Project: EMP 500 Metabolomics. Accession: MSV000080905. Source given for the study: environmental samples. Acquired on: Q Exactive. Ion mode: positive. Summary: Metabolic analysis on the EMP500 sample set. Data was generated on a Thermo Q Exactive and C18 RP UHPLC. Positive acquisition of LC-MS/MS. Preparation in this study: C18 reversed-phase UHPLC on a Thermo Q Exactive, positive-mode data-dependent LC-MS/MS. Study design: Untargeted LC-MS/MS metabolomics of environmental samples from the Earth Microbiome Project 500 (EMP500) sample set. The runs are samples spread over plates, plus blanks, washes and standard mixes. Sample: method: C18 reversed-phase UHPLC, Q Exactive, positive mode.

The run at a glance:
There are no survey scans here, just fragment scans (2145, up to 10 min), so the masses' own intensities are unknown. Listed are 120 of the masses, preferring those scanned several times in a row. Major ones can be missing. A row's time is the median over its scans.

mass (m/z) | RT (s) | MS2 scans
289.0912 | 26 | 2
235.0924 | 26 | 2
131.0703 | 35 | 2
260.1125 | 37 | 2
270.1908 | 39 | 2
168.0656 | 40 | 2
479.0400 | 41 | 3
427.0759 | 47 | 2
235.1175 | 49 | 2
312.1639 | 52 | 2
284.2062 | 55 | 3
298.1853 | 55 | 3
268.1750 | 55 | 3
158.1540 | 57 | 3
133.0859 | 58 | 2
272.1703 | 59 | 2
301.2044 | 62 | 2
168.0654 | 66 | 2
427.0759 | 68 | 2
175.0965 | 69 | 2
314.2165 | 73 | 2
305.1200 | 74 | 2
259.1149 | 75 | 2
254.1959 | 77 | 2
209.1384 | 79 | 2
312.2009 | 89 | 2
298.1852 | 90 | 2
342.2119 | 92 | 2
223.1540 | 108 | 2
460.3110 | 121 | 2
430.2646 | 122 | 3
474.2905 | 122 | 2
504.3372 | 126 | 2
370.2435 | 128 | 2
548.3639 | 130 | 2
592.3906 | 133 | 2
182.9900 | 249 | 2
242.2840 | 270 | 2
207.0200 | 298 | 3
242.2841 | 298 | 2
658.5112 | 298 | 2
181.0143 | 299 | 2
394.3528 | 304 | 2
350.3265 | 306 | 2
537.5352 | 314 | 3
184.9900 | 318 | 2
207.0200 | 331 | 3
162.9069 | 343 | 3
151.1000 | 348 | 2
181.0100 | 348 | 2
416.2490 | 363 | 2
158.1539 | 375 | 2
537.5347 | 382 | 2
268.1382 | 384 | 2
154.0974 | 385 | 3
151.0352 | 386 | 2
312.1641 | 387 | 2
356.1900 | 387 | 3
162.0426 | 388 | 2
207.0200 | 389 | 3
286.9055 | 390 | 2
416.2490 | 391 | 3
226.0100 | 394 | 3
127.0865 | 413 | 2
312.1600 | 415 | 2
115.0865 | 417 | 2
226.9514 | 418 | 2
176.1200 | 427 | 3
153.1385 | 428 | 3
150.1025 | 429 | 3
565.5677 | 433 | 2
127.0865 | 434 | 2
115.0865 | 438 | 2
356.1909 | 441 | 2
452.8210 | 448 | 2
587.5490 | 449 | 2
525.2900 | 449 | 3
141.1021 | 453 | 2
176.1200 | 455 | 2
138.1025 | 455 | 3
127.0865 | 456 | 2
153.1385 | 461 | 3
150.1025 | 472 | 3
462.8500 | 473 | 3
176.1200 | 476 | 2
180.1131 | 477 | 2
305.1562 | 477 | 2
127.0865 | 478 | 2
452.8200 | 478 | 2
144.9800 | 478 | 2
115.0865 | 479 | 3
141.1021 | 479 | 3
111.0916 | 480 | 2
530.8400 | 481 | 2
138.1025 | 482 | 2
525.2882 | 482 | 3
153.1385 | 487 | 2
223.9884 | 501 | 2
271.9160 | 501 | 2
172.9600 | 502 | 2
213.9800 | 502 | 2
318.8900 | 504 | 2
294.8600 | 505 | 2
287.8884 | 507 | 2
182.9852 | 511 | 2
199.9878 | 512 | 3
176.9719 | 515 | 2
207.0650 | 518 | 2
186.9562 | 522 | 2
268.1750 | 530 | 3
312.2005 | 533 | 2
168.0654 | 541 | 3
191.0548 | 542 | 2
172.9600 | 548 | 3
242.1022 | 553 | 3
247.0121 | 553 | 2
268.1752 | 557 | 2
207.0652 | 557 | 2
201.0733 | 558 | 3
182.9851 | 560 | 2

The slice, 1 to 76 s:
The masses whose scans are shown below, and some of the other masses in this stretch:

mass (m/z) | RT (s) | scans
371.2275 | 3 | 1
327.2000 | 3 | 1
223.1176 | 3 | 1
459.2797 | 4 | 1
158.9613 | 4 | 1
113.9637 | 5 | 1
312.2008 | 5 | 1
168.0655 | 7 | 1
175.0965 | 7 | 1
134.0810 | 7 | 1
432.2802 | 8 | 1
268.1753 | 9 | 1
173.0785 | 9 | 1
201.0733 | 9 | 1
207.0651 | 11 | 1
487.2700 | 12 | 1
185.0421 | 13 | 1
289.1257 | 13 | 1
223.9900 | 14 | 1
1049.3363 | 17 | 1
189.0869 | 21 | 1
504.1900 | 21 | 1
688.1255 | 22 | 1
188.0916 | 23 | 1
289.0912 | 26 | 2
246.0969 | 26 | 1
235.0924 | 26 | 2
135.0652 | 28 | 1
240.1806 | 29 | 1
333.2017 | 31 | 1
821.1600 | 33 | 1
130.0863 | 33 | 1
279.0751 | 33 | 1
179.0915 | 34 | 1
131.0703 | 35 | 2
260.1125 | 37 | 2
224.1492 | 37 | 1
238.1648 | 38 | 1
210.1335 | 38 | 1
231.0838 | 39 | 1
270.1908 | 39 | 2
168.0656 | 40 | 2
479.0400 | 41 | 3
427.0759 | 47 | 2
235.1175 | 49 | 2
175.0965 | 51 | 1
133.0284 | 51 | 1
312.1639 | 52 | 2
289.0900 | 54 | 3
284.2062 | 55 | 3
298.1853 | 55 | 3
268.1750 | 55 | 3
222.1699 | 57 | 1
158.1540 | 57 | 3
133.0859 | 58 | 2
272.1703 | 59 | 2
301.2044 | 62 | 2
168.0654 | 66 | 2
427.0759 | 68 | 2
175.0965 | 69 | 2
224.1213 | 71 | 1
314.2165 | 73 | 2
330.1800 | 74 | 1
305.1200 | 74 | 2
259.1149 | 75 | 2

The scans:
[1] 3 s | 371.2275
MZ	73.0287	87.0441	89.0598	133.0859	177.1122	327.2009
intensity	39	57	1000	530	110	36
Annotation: [M+H]+ of C16H34O9, probably Octaethylene glycol, OCCOCCOCCOCCOCCOCCOCCOCCO.
Structure candidates for C16H34O9 [M+H]+, most likely first:
- 74% Octaethylene glycol, OCCOCCOCCOCCOCCOCCOCCOCCO
- 26% something else
Peak formulas, by exact mass:
- 87.0441 C4H7O2+
- 89.0598 C4H9O2+ (piece *CCOCCO)
- 177.1122 C8H17O4+ (piece *CCOCCOCCOCCO)

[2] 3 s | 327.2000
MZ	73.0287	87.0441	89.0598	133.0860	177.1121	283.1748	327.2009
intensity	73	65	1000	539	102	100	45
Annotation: [M+H]+ of C14H30O8, probably heptaethylene glycol, OCCOCCOCCOCCOCCOCCOCCO.
Structure candidates for C14H30O8 [M+H]+, most likely first:
- 74% heptaethylene glycol, OCCOCCOCCOCCOCCOCCOCCO
- 26% something else
Peak formulas, by exact mass:
- 73.0287 C3H5O2+
- 87.0441 C4H7O2+
- 89.0598 C4H9O2+ (piece *CCOCCO)
- 177.1121 C8H17O4+ (piece *CCOCCOCCOCCO)
- 283.1748 C12H27O7+ loss of C2H4O
- 327.2009 C14H31O8+ (precursor)

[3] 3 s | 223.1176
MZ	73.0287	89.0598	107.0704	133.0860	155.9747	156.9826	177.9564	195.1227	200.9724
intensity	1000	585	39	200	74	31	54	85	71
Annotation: [M+H]+ of C9H18O6; a weak lead is 2-[2-[2-(2-hydroxyethoxy)ethoxy]ethoxy]ethyl formate, O=COCCOCCOCCOCCO or something close to it.
Structure candidates for C9H18O6 [M+H]+, most likely first:
- 44% 2-[2-[2-(2-hydroxyethoxy)ethoxy]ethoxy]ethyl formate, O=COCCOCCOCCOCCO
- 56% something else
Peak formulas, by exact mass:
- 73.0287 C3H5O2+
- 89.0598 C4H9O2+
- 195.1227 C8H19O5+ loss of CO

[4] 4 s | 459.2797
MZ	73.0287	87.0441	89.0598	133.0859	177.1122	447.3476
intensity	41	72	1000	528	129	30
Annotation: Tentatively decaethylene glycol, OCCOCCOCCOCCOCCOCCOCCOCCOCCOCCO (C20H42O11, [M+H]+). Likely class: Organooxygen compounds.
Structure candidates for C20H42O11 [M+H]+, most likely first:
- 67% decaethylene glycol, OCCOCCOCCOCCOCCOCCOCCOCCOCCOCCO
- 33% something else
Peak formulas, by exact mass:
- 73.0287 C3H5O2+
- 87.0441 C4H7O2+
- 89.0598 C4H9O2+
- 177.1122 C8H17O4+

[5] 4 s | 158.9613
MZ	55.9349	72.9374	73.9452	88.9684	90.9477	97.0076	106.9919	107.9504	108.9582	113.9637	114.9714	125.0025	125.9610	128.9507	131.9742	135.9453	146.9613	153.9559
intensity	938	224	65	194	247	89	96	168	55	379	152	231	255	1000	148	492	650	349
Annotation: Reads as salt cluster ion.

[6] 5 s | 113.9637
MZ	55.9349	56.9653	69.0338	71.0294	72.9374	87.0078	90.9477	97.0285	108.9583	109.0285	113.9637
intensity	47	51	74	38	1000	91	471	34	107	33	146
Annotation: Reads as iron adduct ion (FeC2H4NO+).

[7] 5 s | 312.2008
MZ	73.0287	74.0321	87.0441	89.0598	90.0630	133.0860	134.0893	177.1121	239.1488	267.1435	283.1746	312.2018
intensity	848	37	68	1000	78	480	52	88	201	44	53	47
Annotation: Formula candidates: C13H30NO7+ 0.58. Top candidate: [M+NH4]+ of C13H26O7. If C13H30NO7+: assigned ions: 283.1746 C12H27O7+, 267.1435 C11H23O7+, 239.1488 C10H23O6+, 177.1121 C8H17O4+, 89.0598 C4H9O2+, 87.0441 C4H7O2+, 73.0287 C3H5O2+.

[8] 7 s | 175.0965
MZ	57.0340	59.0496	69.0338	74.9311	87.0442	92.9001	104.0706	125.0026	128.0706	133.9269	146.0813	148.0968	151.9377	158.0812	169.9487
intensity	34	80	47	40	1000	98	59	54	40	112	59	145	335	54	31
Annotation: Ion C8H15O4+, likely [M+H]+ of C8H14O4; structure open.
Structure candidates for C8H14O4 [M+H]+, most likely first:
- 35% Fructone, CCOC(=O)CC1(C)OCCO1
- 13% propyl 1,4-dioxane-2-carboxylate, CCCOC(=O)C1COCCO1
- 4% propan-2-yl 1,4-dioxane-2-carboxylate, CC(C)OC(=O)C1COCCO1
- 48% something else
Peak formulas, by exact mass:
- 59.0496 C3H7O+
- 69.0338 C4H5O+
- 87.0442 C4H7O2+ loss of C4H8O2

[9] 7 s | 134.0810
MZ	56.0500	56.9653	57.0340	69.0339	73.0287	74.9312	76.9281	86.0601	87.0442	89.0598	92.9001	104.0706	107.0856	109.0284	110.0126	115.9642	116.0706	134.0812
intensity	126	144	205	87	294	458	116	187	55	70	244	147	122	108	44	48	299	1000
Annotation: Ion formula C5H12NO3+; adduct and structure open.
Peak formulas, by exact mass:
- 56.0500 C3H6N+ loss of C2H6O3
- 57.0340 C3H5O+ loss of C2H7NO2
- 69.0339 C4H5O+
- 73.0287 C3H5O2+ loss of C2H7NO
- 86.0601 C4H8NO+ loss of CH4O2
- 87.0442 C4H7O2+ loss of CH5NO
- 89.0598 C4H9O2+ loss of CH3NO
- 104.0706 C4H10NO2+ loss of CH2O
- 116.0706 C5H10NO2+ loss of H2O
- 134.0812 C5H12NO3+ (precursor)

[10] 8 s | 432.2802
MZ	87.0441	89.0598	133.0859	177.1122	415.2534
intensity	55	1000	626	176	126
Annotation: [M+NH4]+ of C18H38O10, probably Nonaethylene glycol, OCCOCCOCCOCCOCCOCCOCCOCCOCCO.
Structure candidates for C18H38O10 [M+NH4]+, most likely first:
- 88% Nonaethylene glycol, OCCOCCOCCOCCOCCOCCOCCOCCOCCO
- 12% something else
Peak formulas, by exact mass:
- 87.0441 C4H7O2+
- 89.0598 C4H9O2+ (piece *CCOCCO)
- 177.1122 C8H17O4+ (piece *CCOCCOCCOCCO)
- 415.2534 C18H39O10+ loss of NH3

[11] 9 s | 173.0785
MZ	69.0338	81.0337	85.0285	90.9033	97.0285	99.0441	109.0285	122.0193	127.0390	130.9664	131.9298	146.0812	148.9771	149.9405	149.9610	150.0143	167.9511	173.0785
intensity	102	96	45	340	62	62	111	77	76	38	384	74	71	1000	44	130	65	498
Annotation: Best ion formula, uncertain: C6H14NaO4+. Much of the strong signal is not assigned to this ion.

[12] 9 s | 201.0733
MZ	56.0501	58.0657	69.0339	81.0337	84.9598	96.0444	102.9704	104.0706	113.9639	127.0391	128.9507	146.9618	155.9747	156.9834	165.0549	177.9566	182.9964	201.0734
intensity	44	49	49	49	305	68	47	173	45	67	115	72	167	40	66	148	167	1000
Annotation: Reads as inorganic or metal-containing ion. This scan alone may not settle the call.

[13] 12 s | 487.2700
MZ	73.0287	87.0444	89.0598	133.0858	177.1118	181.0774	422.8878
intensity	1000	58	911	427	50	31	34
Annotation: Formula candidates: C28H39O7+ 0.57. If C28H39O7+: peaks explained: 87.0444 C4H7O2+, 73.0287 C3H5O2+.

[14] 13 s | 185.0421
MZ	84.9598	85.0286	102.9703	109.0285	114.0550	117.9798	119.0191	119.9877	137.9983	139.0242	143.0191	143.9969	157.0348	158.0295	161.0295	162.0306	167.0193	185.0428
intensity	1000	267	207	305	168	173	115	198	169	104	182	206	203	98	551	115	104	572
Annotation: Best ion formula, uncertain: C6H10NaO5+. This scan alone may not settle the call. Much of the strong signal is not assigned to this ion.

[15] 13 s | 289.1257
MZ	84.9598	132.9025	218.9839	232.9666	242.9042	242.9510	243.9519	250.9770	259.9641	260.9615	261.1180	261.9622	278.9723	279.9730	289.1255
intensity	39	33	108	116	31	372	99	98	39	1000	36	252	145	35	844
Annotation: Ion formula C11H22NaO7+; adduct and structure open. Another ion of the same compound would help confirm this. Much of the strong signal is not assigned to this ion.

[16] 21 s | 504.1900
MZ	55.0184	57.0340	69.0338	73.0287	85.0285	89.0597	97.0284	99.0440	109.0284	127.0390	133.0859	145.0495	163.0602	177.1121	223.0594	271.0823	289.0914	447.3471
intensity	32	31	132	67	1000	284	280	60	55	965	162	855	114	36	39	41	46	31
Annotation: Ion C18H34NO15+, likely [M+NH4]+ of C18H30O15; structure open.
Peak formulas, by exact mass:
- 69.0338 C4H5O+
- 73.0287 C3H5O2+
- 85.0285 C4H5O2+
- 89.0597 C4H9O2+
- 97.0284 C5H5O2+
- 99.0440 C5H7O2+
- 109.0284 C6H5O2+
- 127.0390 C6H7O3+
- 145.0495 C6H9O4+
- 163.0602 C6H11O5+
- 271.0823 C12H15O7+

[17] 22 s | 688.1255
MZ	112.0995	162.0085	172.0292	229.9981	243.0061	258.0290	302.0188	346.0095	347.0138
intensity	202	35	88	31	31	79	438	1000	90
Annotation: Unknown.

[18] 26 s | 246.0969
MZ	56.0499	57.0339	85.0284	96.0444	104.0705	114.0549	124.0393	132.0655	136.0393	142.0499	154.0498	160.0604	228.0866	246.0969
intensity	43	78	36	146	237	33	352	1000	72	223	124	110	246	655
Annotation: Ion formula C10H16NO6+; adduct and structure open.
Peak formulas, by exact mass:
- 56.0499 C3H6N+
- 57.0339 C3H5O+
- 96.0444 C5H6NO+
- 104.0705 C4H10NO2+
- 124.0393 C6H6NO2+
- 132.0655 C5H10NO3+
- 136.0393 C7H6NO2+
- 142.0499 C6H8NO3+
- 154.0498 C7H8NO3+ loss of C3H8O3
- 160.0604 C6H10NO4+ loss of C4H6O2
- 228.0866 C10H14NO5+ loss of H2O
- 246.0969 C10H16NO6+ (precursor)

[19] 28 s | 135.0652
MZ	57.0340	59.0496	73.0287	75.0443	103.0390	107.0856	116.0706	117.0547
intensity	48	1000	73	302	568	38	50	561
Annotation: Ion C5H11O4+, likely [M+H]+ of C5H10O4; structure open.
Peak formulas, by exact mass:
- 57.0340 C3H5O+ loss of C2H6O3
- 59.0496 C3H7O+ loss of C2H4O3
- 73.0287 C3H5O2+ loss of C2H6O2
- 75.0443 C3H7O2+ loss of C2H4O2
- 103.0390 C4H7O3+ loss of CH4O
- 117.0547 C5H9O3+ loss of H2O

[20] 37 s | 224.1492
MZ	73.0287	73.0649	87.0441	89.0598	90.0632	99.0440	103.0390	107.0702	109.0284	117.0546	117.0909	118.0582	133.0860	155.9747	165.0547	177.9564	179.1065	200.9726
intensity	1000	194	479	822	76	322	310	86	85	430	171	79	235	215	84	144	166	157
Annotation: Ion C9H22NO5+, likely [M+NH4]+ of C9H18O5; structure open.
Peak formulas, by exact mass:
- 73.0287 C3H5O2+
- 73.0649 C4H9O+
- 87.0441 C4H7O2+
- 89.0598 C4H9O2+
- 99.0440 C5H7O2+
- 103.0390 C4H7O3+
- 107.0702 C4H11O3+
- 109.0284 C6H5O2+
- 117.0546 C5H9O3+
- 117.0909 C6H13O2+

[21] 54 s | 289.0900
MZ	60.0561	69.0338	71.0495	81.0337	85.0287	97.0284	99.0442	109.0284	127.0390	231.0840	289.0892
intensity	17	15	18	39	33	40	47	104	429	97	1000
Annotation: Tentative: 2-methyl-3-[(2S,3R,4S,5S,6R)-3,4,5-trihydroxy-6-(hydroxymethyl)oxan-2-yl]oxypyran-4-one (C12H16O8, [M+H]+), Cc1occc(=O)c1OC1OC(CO)C(O)C(O)C1O, or a close isomer.
Peak formulas, by exact mass:
- 69.0338 C4H5O+
- 81.0337 C5H5O+
- 85.0287 C4H5O2+
- 97.0284 C5H5O2+
- 109.0284 C6H5O2+
- 127.0390 C6H7O3+
- 289.0892 C12H17O8+ (precursor)

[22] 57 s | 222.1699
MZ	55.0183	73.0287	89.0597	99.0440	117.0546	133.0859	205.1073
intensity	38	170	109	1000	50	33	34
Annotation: Ion formula C10H24NO4+; adduct and structure open.
Peak formulas, by exact mass:
- 73.0287 C3H5O2+
- 89.0597 C4H9O2+
- 99.0440 C5H7O2+
- 117.0546 C5H9O3+

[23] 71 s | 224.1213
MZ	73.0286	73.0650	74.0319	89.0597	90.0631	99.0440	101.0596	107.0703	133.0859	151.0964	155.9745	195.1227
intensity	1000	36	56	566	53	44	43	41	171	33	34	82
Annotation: Ion C9H19O6+, likely [M+H]+ of C9H18O6; structure open. The selected precursor is its M+1 isotope peak.

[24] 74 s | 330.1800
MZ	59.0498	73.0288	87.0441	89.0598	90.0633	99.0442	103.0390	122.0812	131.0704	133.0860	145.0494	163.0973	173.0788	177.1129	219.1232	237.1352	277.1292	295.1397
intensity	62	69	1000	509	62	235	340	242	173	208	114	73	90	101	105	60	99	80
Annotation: Low-mass fragments fit 131.0704 C6H11O3+, 122.0812 C4H12NO3+, 103.0390 C4H7O3+, 99.0442 C5H7O2+, 89.0598 C4H9O2+, 87.0441 C4H7O2+, 73.0288 C3H5O2+, 59.0498 C3H7O+. Commonly read as 89.0598 (polyethylene glycol unit), though other structures fit.

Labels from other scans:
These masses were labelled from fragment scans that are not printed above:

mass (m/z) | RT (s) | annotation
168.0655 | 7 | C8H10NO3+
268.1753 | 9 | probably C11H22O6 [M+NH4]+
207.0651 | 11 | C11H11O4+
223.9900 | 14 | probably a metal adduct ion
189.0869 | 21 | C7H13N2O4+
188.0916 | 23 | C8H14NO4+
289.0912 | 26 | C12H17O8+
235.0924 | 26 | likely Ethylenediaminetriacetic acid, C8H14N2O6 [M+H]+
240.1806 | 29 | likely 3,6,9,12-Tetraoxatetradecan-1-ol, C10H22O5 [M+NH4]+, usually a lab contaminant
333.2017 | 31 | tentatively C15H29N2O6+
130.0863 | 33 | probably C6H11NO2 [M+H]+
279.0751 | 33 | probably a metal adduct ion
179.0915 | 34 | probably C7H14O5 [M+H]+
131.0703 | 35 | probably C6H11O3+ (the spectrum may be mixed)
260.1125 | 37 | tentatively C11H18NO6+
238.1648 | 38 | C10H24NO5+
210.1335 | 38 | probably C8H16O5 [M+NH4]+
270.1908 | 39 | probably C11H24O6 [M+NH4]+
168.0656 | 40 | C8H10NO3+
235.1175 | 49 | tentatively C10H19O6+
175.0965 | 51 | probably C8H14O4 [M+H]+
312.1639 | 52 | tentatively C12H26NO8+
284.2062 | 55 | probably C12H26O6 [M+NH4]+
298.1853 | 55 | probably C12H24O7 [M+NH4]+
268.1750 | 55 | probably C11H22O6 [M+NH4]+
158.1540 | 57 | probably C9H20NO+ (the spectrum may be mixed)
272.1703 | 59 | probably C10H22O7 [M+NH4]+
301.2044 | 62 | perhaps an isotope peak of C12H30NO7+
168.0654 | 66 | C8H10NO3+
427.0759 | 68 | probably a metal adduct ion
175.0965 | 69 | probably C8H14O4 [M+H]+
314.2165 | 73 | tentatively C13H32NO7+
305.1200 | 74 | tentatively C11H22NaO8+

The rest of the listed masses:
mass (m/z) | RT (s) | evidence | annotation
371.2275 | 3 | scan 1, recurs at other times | likely Octaethylene glycol, C16H34O9 [M+H]+, usually a lab contaminant (perhaps background, or a peak's tail)
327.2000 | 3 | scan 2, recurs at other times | likely heptaethylene glycol, C14H30O8 [M+H]+, usually a lab contaminant (perhaps background, or a peak's tail)
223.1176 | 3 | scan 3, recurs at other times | tentatively 2-[2-[2-(2-hydroxyethoxy)ethoxy]ethoxy]ethyl formate or an isomer, C9H18O6 [M+H]+, usually a lab contaminant (perhaps background, or a peak's tail)
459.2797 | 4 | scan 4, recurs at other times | tentatively decaethylene glycol, C20H42O11 [M+H]+, usually a lab contaminant (perhaps background, or a peak's tail)
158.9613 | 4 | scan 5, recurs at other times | probably a salt cluster ion (perhaps background, or a peak's tail)
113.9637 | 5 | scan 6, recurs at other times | probably an iron adduct ion (perhaps background, or a peak's tail)
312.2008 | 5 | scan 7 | unknown
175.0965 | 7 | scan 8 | probably C8H14O4 [M+H]+
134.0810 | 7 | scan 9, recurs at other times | C5H12NO3+ (perhaps background, or a peak's tail)
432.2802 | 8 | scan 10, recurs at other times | likely Nonaethylene glycol, C18H38O10 [M+NH4]+, usually a lab contaminant (perhaps background, or a peak's tail)
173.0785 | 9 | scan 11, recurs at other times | tentatively C6H14NaO4+ (the spectrum may be mixed) (perhaps background, or a peak's tail)
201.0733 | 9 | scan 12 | probably an inorganic or metal-containing ion
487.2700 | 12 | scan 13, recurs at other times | unknown (perhaps background, or a peak's tail)
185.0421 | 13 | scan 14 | tentatively C6H10NaO5+ (the spectrum may be mixed)
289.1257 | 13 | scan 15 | probably C11H22NaO7+ (the spectrum may be mixed)
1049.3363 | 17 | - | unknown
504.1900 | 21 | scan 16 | probably C18H30O15 [M+NH4]+
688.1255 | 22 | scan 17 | unknown
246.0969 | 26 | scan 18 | C10H16NO6+
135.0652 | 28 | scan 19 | probably C5H10O4 [M+H]+
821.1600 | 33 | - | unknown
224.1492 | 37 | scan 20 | probably C9H18O5 [M+NH4]+
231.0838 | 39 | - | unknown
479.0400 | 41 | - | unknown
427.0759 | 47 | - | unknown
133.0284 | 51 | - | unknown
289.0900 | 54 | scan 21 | tentatively 2-methyl-3-[(2S,3R,4S,5S,6R)-3,4,5-trihydroxy-6-(hydroxymethyl)oxan-2-yl]oxypyran-4-one or an isomer, C12H16O8 [M+H]+
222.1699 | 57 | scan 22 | C10H24NO4+
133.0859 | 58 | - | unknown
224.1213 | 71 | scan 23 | perhaps an isotope peak of C9H19O6+
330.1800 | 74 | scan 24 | unknown
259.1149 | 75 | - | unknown